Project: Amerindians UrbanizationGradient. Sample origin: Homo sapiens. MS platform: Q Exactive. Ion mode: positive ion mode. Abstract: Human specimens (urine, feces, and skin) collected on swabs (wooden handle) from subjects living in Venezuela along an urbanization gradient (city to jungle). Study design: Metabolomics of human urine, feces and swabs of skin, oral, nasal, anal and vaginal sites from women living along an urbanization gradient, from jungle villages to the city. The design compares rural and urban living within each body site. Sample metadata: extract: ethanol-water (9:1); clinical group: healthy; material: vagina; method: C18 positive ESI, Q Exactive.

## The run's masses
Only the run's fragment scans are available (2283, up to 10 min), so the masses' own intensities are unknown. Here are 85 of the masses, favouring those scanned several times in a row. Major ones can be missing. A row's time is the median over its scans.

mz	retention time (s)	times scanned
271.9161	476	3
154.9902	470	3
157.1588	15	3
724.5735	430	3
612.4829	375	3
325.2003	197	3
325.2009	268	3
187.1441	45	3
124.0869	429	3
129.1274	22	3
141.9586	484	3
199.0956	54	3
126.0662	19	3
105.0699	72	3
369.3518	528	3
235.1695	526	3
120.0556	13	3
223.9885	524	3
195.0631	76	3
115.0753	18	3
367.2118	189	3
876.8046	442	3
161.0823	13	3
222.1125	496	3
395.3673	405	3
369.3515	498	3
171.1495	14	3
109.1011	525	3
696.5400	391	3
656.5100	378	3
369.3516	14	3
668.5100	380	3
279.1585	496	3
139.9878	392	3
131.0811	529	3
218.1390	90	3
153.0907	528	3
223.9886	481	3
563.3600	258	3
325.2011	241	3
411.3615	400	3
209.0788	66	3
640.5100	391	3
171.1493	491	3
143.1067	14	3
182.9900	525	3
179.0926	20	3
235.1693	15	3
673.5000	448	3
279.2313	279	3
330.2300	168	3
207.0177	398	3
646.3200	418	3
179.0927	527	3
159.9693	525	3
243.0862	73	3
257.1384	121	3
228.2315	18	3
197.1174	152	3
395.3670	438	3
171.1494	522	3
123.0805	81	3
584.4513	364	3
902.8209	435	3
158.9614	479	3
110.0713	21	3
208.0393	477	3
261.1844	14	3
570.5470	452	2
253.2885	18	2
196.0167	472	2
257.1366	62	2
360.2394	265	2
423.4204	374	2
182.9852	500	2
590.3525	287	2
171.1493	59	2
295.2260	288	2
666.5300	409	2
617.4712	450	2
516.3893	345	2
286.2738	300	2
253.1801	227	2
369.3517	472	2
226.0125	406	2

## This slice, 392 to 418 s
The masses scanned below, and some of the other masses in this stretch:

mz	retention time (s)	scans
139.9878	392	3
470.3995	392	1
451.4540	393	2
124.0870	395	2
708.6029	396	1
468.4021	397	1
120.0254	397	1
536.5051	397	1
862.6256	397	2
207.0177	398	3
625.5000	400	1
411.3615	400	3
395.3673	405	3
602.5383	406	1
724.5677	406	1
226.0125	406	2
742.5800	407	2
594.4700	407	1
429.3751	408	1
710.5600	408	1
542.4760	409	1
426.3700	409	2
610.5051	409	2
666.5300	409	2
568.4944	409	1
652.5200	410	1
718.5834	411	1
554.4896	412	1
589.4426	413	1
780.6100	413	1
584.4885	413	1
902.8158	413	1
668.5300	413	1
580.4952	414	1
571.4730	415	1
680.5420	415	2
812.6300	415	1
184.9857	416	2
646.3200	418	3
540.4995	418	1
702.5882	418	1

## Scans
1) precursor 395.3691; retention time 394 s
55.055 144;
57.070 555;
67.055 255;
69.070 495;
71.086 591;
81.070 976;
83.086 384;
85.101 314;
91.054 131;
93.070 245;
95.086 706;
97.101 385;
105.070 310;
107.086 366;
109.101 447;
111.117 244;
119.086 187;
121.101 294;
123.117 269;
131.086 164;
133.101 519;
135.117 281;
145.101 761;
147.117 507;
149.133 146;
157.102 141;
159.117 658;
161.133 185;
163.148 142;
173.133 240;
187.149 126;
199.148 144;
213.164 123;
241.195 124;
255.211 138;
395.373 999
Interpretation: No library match. Ranked ion formulas (unconfirmed): C29H47+ 0.54. If C29H47+: fragment formulas: 255.211 C19H27+, 241.195 C18H25+, 213.164 C16H21+, 199.148 C15H19+, 187.149 C14H19+, 173.133 C13H17+, 163.148 C12H19+, 161.133 C12H17+, 159.117 C12H15+, 157.102 C12H13+, 149.133 C11H17+, 147.117 C11H15+, 145.101 C11H13+, 135.117 C10H15+, 131.086 C10H11+, 123.117 C9H15+, 119.086 C9H11+, 111.117 C8H15+, 109.101 C8H13+, 107.086 C8H11+, 105.070 C8H9+, 97.101 C7H13+, 95.086 C7H11+, 93.070 C7H9+, 91.054 C7H7+, 85.101 C6H13+, 83.086 C6H11+, 81.070 C6H9+, 71.086 C5H11+, 69.070 C5H9+, 67.055 C5H7+, 57.070 C4H9+, 55.055 C4H7+.

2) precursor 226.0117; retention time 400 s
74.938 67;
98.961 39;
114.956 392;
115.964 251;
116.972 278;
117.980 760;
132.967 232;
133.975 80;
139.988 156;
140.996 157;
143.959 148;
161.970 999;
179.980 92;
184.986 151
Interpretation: Reads as inorganic or metal-containing ion.

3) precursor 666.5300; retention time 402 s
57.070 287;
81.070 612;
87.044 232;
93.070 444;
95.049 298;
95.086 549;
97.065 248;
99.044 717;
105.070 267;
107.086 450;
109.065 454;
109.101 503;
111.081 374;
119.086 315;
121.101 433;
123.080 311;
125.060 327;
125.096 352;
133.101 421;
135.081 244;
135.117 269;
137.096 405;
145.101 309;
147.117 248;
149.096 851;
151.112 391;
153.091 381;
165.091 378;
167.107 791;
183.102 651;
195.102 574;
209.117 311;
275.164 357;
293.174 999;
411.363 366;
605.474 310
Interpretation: Ion formula probably C39H72NO7+. This scan alone may not settle the call.
Fragment ions:
  293.174 C17H25O4+
  275.164 C17H23O3+
  209.117 C12H17O3+
  195.102 C11H15O3+
  183.102 C10H15O3+
  167.107 C10H15O2+
  165.091 C10H13O2+
  153.091 C9H13O2+
  151.112 C10H15O+
  149.096 C10H13O+
  147.117 C11H15+
  145.101 C11H13+
  137.096 C9H13O+
  135.117 C10H15+
  135.081 C9H11O+
  125.060 C7H9O2+
  119.086 C9H11+
  111.081 C7H11O+
  109.101 C8H13+
  109.065 C7H9O+
  107.086 C8H11+
  105.070 C8H9+
  99.044 C5H7O2+
  97.065 C6H9O+
  95.086 C7H11+
  95.049 C6H7O+
  93.070 C7H9+
  87.044 C4H7O2+
  81.070 C6H9+
  57.070 C4H9+

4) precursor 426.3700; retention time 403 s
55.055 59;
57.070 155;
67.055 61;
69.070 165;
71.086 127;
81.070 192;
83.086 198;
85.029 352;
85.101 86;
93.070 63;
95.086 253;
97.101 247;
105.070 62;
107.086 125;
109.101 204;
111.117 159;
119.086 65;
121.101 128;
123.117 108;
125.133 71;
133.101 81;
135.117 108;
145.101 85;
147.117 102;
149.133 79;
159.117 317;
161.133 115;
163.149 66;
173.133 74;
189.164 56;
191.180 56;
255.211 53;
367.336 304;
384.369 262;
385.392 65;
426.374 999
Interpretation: Ion formula probably C29H48NO+.
Structure candidates, most likely first:
  0.07 CC(=O)NC1CCC2(C)C(=CC=C3C2CCC2(C)C3CCC2C(C)CCCC(C)C)C1 as [M+H]+
  0.04 CC(=O)NC1CC2C3CCC(C(C)CCCC(C)C)C3(C)CCC2C2(C)CCC(O)CC12O as [M+H-2H2O]+
  0.89 something else
Fragment ions:
  426.374 precursor
  367.336 C27H43+ (C2H5NO lost)
  255.211 C19H27+
  191.180 C14H23+
  189.164 C14H21+
  173.133 C13H17+
  163.149 C12H19+
  161.133 C12H17+
  159.117 C12H15+
  149.133 C11H17+
  147.117 C11H15+
  145.101 C11H13+
  135.117 C10H15+
  125.133 C9H17+
  123.117 C9H15+
  119.086 C9H11+
  111.117 C8H15+
  109.101 C8H13+
  107.086 C8H11+
  105.070 C8H9+
  97.101 C7H13+
  95.086 C7H11+
  93.070 C7H9+
  85.101 C6H13+
  83.086 C6H11+
  81.070 C6H9+
  71.086 C5H11+
  69.070 C5H9+
  67.055 C5H7+
  57.070 C4H9+
  55.055 C4H7+

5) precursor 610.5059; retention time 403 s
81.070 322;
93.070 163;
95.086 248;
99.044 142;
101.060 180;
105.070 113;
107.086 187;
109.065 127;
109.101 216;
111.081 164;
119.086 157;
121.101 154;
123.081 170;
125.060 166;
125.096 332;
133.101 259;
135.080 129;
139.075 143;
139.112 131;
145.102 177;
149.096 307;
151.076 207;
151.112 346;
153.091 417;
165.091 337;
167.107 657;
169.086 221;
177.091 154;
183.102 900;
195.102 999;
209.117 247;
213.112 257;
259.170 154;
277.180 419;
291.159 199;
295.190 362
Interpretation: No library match. Ranked ion formulas (unconfirmed): C36H68NO6+ 0.52. If right, neutral C36H64O6, [M+NH4]+. If C36H68NO6+: assigned product ions: 295.190 C17H27O4+, 291.159 C17H23O4+, 277.180 C17H25O3+, 259.170 C17H23O2+, 213.112 C11H17O4+, 209.117 C12H17O3+, 195.102 C11H15O3+, 183.102 C10H15O3+, 177.091 C11H13O2+, 169.086 C9H13O3+, 167.107 C10H15O2+, 165.091 C10H13O2+, 153.091 C9H13O2+, 151.112 C10H15O+, 151.076 C9H11O2+, 149.096 C10H13O+, 145.102 C11H13+, 139.112 C9H15O+, 139.075 C8H11O2+, 135.080 C9H11O+, 125.060 C7H9O2+, 119.086 C9H11+, 111.081 C7H11O+, 109.101 C8H13+, 109.065 C7H9O+, 107.086 C8H11+, 105.070 C8H9+, 101.060 C5H9O2+, 99.044 C5H7O2+, 95.086 C7H11+, 93.070 C7H9+, 81.070 C6H9+.

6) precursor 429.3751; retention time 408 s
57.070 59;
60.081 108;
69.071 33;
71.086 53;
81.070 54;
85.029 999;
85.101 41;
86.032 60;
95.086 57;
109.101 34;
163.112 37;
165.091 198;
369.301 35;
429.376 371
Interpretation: Ion formula probably C29H49O2+. This scan alone may not settle the call.
Structure candidates for C29H48O2 [M+H]+, most likely first:
  0.18 Cc1c(C)c2c(c(C)c1O)CCC(C)(C=CCC(C)CCCC(C)CCCC(C)C)O2
  0.04 CC(=CCC1=C(C)C(=O)C(C)=C(C)C1=O)CCCC(C)CCCC(C)CCCC(C)C
  0.78 something else
Fragment ions:
  429.376 precursor
  165.091 C10H13O2+
  95.086 C7H11+
  85.101 C6H13+
  85.029 C4H5O2+
  81.070 C6H9+
  71.086 C5H11+
  57.070 C4H9+

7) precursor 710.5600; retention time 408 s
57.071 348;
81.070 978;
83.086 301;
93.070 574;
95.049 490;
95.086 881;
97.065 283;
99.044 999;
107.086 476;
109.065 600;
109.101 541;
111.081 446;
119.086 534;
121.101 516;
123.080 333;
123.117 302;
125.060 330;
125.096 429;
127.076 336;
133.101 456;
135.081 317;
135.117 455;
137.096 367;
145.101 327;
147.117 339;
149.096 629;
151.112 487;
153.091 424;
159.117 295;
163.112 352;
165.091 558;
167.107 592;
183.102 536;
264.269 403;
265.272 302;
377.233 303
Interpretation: hexosylceramide; HexCer 18:1;O2/17:2; C41H75NO8; [M+H]+.
Fragment ions:
  377.233 C22H33O5+
  264.269 C18H34N+
  183.102 C10H15O3+
  167.107 C10H15O2+
  165.091 C10H13O2+
  163.112 C11H15O+
  159.117 C12H15+
  153.091 C9H13O2+
  151.112 C10H15O+
  149.096 C10H13O+
  147.117 C11H15+
  145.101 C11H13+
  137.096 C9H13O+
  135.117 C10H15+
  135.081 C9H11O+
  127.076 C7H11O2+
  125.060 C7H9O2+
  123.117 C9H15+
  119.086 C9H11+
  111.081 C7H11O+
  109.101 C8H13+
  109.065 C7H9O+
  107.086 C8H11+
  99.044 C5H7O2+
  97.065 C6H9O+
  95.086 C7H11+
  95.049 C6H7O+
  93.070 C7H9+
  83.086 C6H11+
  81.070 C6H9+
  57.071 C4H9+

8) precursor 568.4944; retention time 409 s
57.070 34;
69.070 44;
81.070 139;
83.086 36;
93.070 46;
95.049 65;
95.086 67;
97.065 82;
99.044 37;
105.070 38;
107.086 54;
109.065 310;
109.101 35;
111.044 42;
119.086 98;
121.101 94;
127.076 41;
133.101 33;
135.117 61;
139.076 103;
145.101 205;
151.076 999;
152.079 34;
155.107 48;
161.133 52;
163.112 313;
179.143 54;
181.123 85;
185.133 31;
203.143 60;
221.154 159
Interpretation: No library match. Ranked ion formulas (unconfirmed): C34H66NO5+ 0.89. If right, neutral C34H62O5, [M+NH4]+. If C34H66NO5+: peaks explained: 221.154 C14H21O2+, 203.143 C14H19O+, 181.123 C11H17O2+, 179.143 C12H19O+, 163.112 C11H15O+, 161.133 C12H17+, 155.107 C9H15O2+, 151.076 C9H11O2+, 145.101 C11H13+, 139.076 C8H11O2+, 135.117 C10H15+, 127.076 C7H11O2+, 119.086 C9H11+, 111.044 C6H7O2+, 109.065 C7H9O+, 107.086 C8H11+, 97.065 C6H9O+, 95.086 C7H11+, 95.049 C6H7O+, 93.070 C7H9+, 81.070 C6H9+, 69.070 C5H9+.

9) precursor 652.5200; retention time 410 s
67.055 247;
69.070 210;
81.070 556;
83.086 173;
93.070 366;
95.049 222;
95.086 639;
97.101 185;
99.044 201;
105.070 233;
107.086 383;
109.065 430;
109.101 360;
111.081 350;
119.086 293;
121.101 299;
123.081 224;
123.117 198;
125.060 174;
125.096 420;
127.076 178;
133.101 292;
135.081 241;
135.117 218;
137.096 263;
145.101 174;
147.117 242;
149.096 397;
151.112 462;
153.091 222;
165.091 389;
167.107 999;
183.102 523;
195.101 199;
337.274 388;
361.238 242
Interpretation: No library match. Formula: undetermined. Small ions: 151.112 C10H15O+, 149.096 C10H13O+, 147.117 C11H15+, 145.101 C11H13+, 137.096 C9H13O+, 135.117 C10H15+, 135.081 C9H11O+, 127.076 C7H11O2+, 125.060 C7H9O2+, 123.117 C9H15+, 119.086 C9H11+, 111.081 C7H11O+, 109.101 C8H13+, 109.065 C7H9O+, 107.086 C8H11+, 105.070 C8H9+, 99.044 C5H7O2+, 97.101 C7H13+, 95.086 C7H11+, 95.049 C6H7O+, 93.070 C7H9+, 83.086 C6H11+, 81.070 C6H9+, 69.070 C5H9+, 67.055 C5H7+.

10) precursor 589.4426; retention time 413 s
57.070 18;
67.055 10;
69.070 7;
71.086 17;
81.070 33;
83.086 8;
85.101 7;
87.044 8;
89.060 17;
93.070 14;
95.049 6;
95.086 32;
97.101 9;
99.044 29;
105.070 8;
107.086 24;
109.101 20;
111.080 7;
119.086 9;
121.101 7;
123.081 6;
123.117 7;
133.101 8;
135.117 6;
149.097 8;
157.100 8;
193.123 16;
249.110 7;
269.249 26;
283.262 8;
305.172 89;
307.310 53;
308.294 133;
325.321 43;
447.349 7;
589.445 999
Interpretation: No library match. Ranked ion formulas (unconfirmed): C31H61N2O8+ 0.52. If C31H61N2O8+: assigned ions: 447.349 C28H47O4+, 325.321 C20H41N2O+, 308.294 C20H38NO+, 307.310 C20H39N2+, 305.172 C13H25N2O6+, 283.262 C18H35O2+, 269.249 C17H33O2+, 193.123 C12H17O2+, 149.097 C10H13O+, 135.117 C10H15+, 123.117 C9H15+, 119.086 C9H11+, 111.080 C7H11O+, 109.101 C8H13+, 107.086 C8H11+, 105.070 C8H9+, 99.044 C5H7O2+, 97.101 C7H13+, 95.086 C7H11+, 95.049 C6H7O+, 93.070 C7H9+, 87.044 C4H7O2+, 85.101 C6H13+, 83.086 C6H11+, 81.070 C6H9+, 71.086 C5H11+, 69.070 C5H9+, 67.055 C5H7+, 57.070 C4H9+.

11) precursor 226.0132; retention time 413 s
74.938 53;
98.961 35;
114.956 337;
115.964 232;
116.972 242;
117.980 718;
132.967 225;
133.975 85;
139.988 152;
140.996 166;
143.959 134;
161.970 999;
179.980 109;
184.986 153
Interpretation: Reads as inorganic or metal-containing ion.

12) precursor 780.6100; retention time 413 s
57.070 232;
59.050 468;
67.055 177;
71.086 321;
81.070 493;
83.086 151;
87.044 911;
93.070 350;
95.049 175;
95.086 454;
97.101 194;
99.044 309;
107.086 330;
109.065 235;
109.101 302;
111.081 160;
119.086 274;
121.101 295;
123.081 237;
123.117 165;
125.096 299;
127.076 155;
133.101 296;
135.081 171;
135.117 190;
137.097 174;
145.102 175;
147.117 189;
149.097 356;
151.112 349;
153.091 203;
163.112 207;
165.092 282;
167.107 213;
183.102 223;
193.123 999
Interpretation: Ion formula probably C42H87NO9P+. Another ion of the same compound would help confirm this.
Fragment ions:
  193.123 C12H17O2+
  183.102 C10H15O3+
  167.107 C10H15O2+
  165.092 C10H13O2+
  163.112 C11H15O+
  153.091 C9H13O2+
  151.112 C10H15O+
  149.097 C10H13O+
  147.117 C11H15+
  145.102 C11H13+
  137.097 C9H13O+
  135.117 C10H15+
  135.081 C9H11O+
  127.076 C7H11O2+
  123.117 C9H15+
  119.086 C9H11+
  111.081 C7H11O+
  109.101 C8H13+
  109.065 C7H9O+
  107.086 C8H11+
  99.044 C5H7O2+
  97.101 C7H13+
  95.086 C7H11+
  95.049 C6H7O+
  93.070 C7H9+
  87.044 C4H7O2+
  83.086 C6H11+
  81.070 C6H9+
  71.086 C5H11+
  67.055 C5H7+
  59.050 C3H7O+
  57.070 C4H9+

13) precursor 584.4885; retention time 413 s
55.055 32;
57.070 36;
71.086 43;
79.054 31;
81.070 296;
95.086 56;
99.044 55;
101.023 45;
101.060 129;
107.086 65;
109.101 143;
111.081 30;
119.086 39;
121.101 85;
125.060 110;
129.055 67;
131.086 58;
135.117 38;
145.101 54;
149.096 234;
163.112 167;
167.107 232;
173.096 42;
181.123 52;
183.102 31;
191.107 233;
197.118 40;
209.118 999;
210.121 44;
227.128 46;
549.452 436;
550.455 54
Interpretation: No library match. Ranked ion formulas (unconfirmed): C34H66NO6+ 0.86. If right, neutral C34H62O6, [M+NH4]+. If C34H66NO6+: assigned product ions: 549.452 C34H61O5+, 227.128 C12H19O4+, 209.118 C12H17O3+, 191.107 C12H15O2+, 181.123 C11H17O2+, 173.096 C12H13O+, 167.107 C10H15O2+, 163.112 C11H15O+, 149.096 C10H13O+, 145.101 C11H13+, 131.086 C10H11+, 129.055 C6H9O3+, 125.060 C7H9O2+, 109.101 C8H13+, 107.086 C8H11+, 101.060 C5H9O2+, 101.023 C4H5O3+, 99.044 C5H7O2+, 95.086 C7H11+, 81.070 C6H9+, 71.086 C5H11+. Neutral losses: H2O + NH3 to 549.452.

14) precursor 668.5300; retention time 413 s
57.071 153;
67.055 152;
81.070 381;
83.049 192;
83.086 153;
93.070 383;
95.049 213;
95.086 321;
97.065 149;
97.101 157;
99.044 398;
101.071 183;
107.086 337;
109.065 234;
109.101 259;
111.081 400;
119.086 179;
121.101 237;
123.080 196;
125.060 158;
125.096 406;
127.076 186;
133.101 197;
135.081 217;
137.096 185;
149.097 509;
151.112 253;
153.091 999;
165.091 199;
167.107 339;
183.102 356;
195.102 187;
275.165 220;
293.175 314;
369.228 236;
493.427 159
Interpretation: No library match. Ranked ion formulas (unconfirmed): C35H74NO10+ 0.19. Small ions: 151.112 C10H15O+, 149.097 C10H13O+, 137.096 C9H13O+, 135.081 C9H11O+, 127.076 C7H11O2+, 125.060 C7H9O2+, 119.086 C9H11+, 111.081 C7H11O+, 109.101 C8H13+, 109.065 C7H9O+, 107.086 C8H11+, 101.071 C4H9N2O+, 99.044 C5H7O2+, 97.101 C7H13+, 97.065 C6H9O+, 95.086 C7H11+, 95.049 C6H7O+, 93.070 C7H9+, 83.086 C6H11+, 83.049 C5H7O+, 81.070 C6H9+, 67.055 C5H7+, 57.071 C4H9+.

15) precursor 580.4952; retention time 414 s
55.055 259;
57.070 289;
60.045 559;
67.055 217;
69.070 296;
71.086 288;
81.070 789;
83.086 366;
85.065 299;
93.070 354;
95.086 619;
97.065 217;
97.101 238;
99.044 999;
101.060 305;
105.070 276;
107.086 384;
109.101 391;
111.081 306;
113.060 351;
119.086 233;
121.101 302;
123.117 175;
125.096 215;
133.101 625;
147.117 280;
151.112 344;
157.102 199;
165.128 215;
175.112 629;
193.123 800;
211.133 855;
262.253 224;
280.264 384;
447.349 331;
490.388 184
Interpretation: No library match. Ranked ion formulas (unconfirmed): C35H66NO5+ 0.65. If C35H66NO5+: peaks explained: 280.264 C18H34NO+, 262.253 C18H32N+, 211.133 C12H19O3+, 193.123 C12H17O2+, 175.112 C12H15O+, 165.128 C11H17O+, 157.102 C12H13+, 151.112 C10H15O+, 147.117 C11H15+, 123.117 C9H15+, 119.086 C9H11+, 113.060 C6H9O2+, 111.081 C7H11O+, 109.101 C8H13+, 107.086 C8H11+, 105.070 C8H9+, 101.060 C5H9O2+, 99.044 C5H7O2+, 97.101 C7H13+, 97.065 C6H9O+, 95.086 C7H11+, 93.070 C7H9+, 85.065 C5H9O+, 83.086 C6H11+, 81.070 C6H9+, 71.086 C5H11+, 69.070 C5H9+, 67.055 C5H7+, 57.070 C4H9+, 55.055 C4H7+.

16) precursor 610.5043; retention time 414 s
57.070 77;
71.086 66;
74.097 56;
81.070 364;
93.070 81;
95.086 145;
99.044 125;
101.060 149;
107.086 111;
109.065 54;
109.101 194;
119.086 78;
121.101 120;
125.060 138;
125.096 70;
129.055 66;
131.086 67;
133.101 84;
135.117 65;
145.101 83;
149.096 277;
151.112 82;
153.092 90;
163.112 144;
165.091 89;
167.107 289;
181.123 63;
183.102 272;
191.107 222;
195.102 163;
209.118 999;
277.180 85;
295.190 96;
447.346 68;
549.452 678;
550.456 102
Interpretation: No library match. Ranked ion formulas (unconfirmed): C36H68NO6+ 0.87. If C36H68NO6+: fragments: 549.452 C34H61O5+, 295.190 C17H27O4+, 277.180 C17H25O3+, 209.118 C12H17O3+, 195.102 C11H15O3+, 191.107 C12H15O2+, 183.102 C10H15O3+, 181.123 C11H17O2+, 167.107 C10H15O2+, 165.091 C10H13O2+, 163.112 C11H15O+, 153.092 C9H13O2+, 151.112 C10H15O+, 149.096 C10H13O+, 145.101 C11H13+, 135.117 C10H15+, 131.086 C10H11+, 129.055 C6H9O3+, 125.060 C7H9O2+, 119.086 C9H11+, 109.101 C8H13+, 109.065 C7H9O+, 107.086 C8H11+, 101.060 C5H9O2+, 99.044 C5H7O2+, 95.086 C7H11+, 93.070 C7H9+, 81.070 C6H9+, 71.086 C5H11+, 57.070 C4H9+.

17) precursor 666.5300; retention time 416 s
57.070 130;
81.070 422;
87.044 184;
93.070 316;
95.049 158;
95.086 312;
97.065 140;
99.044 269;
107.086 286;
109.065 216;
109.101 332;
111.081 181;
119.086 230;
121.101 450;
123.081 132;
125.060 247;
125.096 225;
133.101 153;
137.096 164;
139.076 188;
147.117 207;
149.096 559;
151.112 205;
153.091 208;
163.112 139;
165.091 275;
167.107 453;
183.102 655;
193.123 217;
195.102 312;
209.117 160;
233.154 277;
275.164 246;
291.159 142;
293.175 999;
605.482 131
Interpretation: C39H72NO7+; most likely C39H68O7 as [M+NH4]+. No structure assigned. This scan alone may not settle the call.
Structure candidates for C39H68O7 [M+NH4]+, most likely first:
  0.21 Uvaricin, CCCCCCCCCCC(OC(C)=O)C1CCC(C2CCC(C(O)CCCCCCCCCCCCC3=CC(C)OC3=O)O2)O1
  0.04 CCCCCCCCCCCCC=CCCC(O)C1CCC(C2CCC(CCCCCCC(O)CC3=CC(C)OC3=O)O2)OCO1
  0.75 something else
Fragment ions:
  293.175 C17H25O4+
  291.159 C17H23O4+
  275.164 C17H23O3+
  233.154 C15H21O2+
  209.117 C12H17O3+
  195.102 C11H15O3+
  193.123 C12H17O2+
  183.102 C10H15O3+
  167.107 C10H15O2+
  165.091 C10H13O2+
  163.112 C11H15O+
  153.091 C9H13O2+
  151.112 C10H15O+
  149.096 C10H13O+
  147.117 C11H15+
  139.076 C8H11O2+
  137.096 C9H13O+
  125.060 C7H9O2+
  119.086 C9H11+
  111.081 C7H11O+
  109.101 C8H13+
  109.065 C7H9O+
  107.086 C8H11+
  99.044 C5H7O2+
  97.065 C6H9O+
  95.086 C7H11+
  95.049 C6H7O+
  93.070 C7H9+
  87.044 C4H7O2+
  81.070 C6H9+
  57.070 C4H9+

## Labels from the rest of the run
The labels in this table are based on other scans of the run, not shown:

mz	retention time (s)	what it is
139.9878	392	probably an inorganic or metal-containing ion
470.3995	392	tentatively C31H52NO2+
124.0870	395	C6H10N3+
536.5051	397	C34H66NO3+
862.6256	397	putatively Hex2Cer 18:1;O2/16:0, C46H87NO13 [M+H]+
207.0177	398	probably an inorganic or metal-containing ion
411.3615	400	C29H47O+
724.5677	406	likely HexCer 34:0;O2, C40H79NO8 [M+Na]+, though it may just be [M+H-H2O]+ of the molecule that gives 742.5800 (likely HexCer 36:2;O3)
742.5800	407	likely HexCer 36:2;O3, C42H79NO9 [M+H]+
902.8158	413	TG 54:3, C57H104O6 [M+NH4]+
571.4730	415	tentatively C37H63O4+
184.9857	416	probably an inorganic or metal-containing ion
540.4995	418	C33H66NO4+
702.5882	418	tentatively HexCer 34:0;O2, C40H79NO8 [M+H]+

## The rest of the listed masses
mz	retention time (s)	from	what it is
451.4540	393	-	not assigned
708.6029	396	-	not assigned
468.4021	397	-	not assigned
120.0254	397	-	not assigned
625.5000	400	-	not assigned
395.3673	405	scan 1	not assigned
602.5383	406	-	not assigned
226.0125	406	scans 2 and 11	probably an inorganic or metal-containing ion
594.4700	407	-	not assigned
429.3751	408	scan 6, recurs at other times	tentatively C29H49O2+ (perhaps background, or a peak's tail)
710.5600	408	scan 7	HexCer 18:1;O2/17:2, C41H75NO8 [M+H]+
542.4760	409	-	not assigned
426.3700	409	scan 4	tentatively C29H48NO+
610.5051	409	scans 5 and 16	not assigned
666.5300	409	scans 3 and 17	probably C39H68O7 [M+NH4]+
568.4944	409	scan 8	not assigned
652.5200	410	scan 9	not assigned
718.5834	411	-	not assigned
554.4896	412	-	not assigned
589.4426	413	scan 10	not assigned
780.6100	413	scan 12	tentatively C42H87NO9P+
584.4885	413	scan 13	not assigned
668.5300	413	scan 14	not assigned
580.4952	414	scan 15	not assigned
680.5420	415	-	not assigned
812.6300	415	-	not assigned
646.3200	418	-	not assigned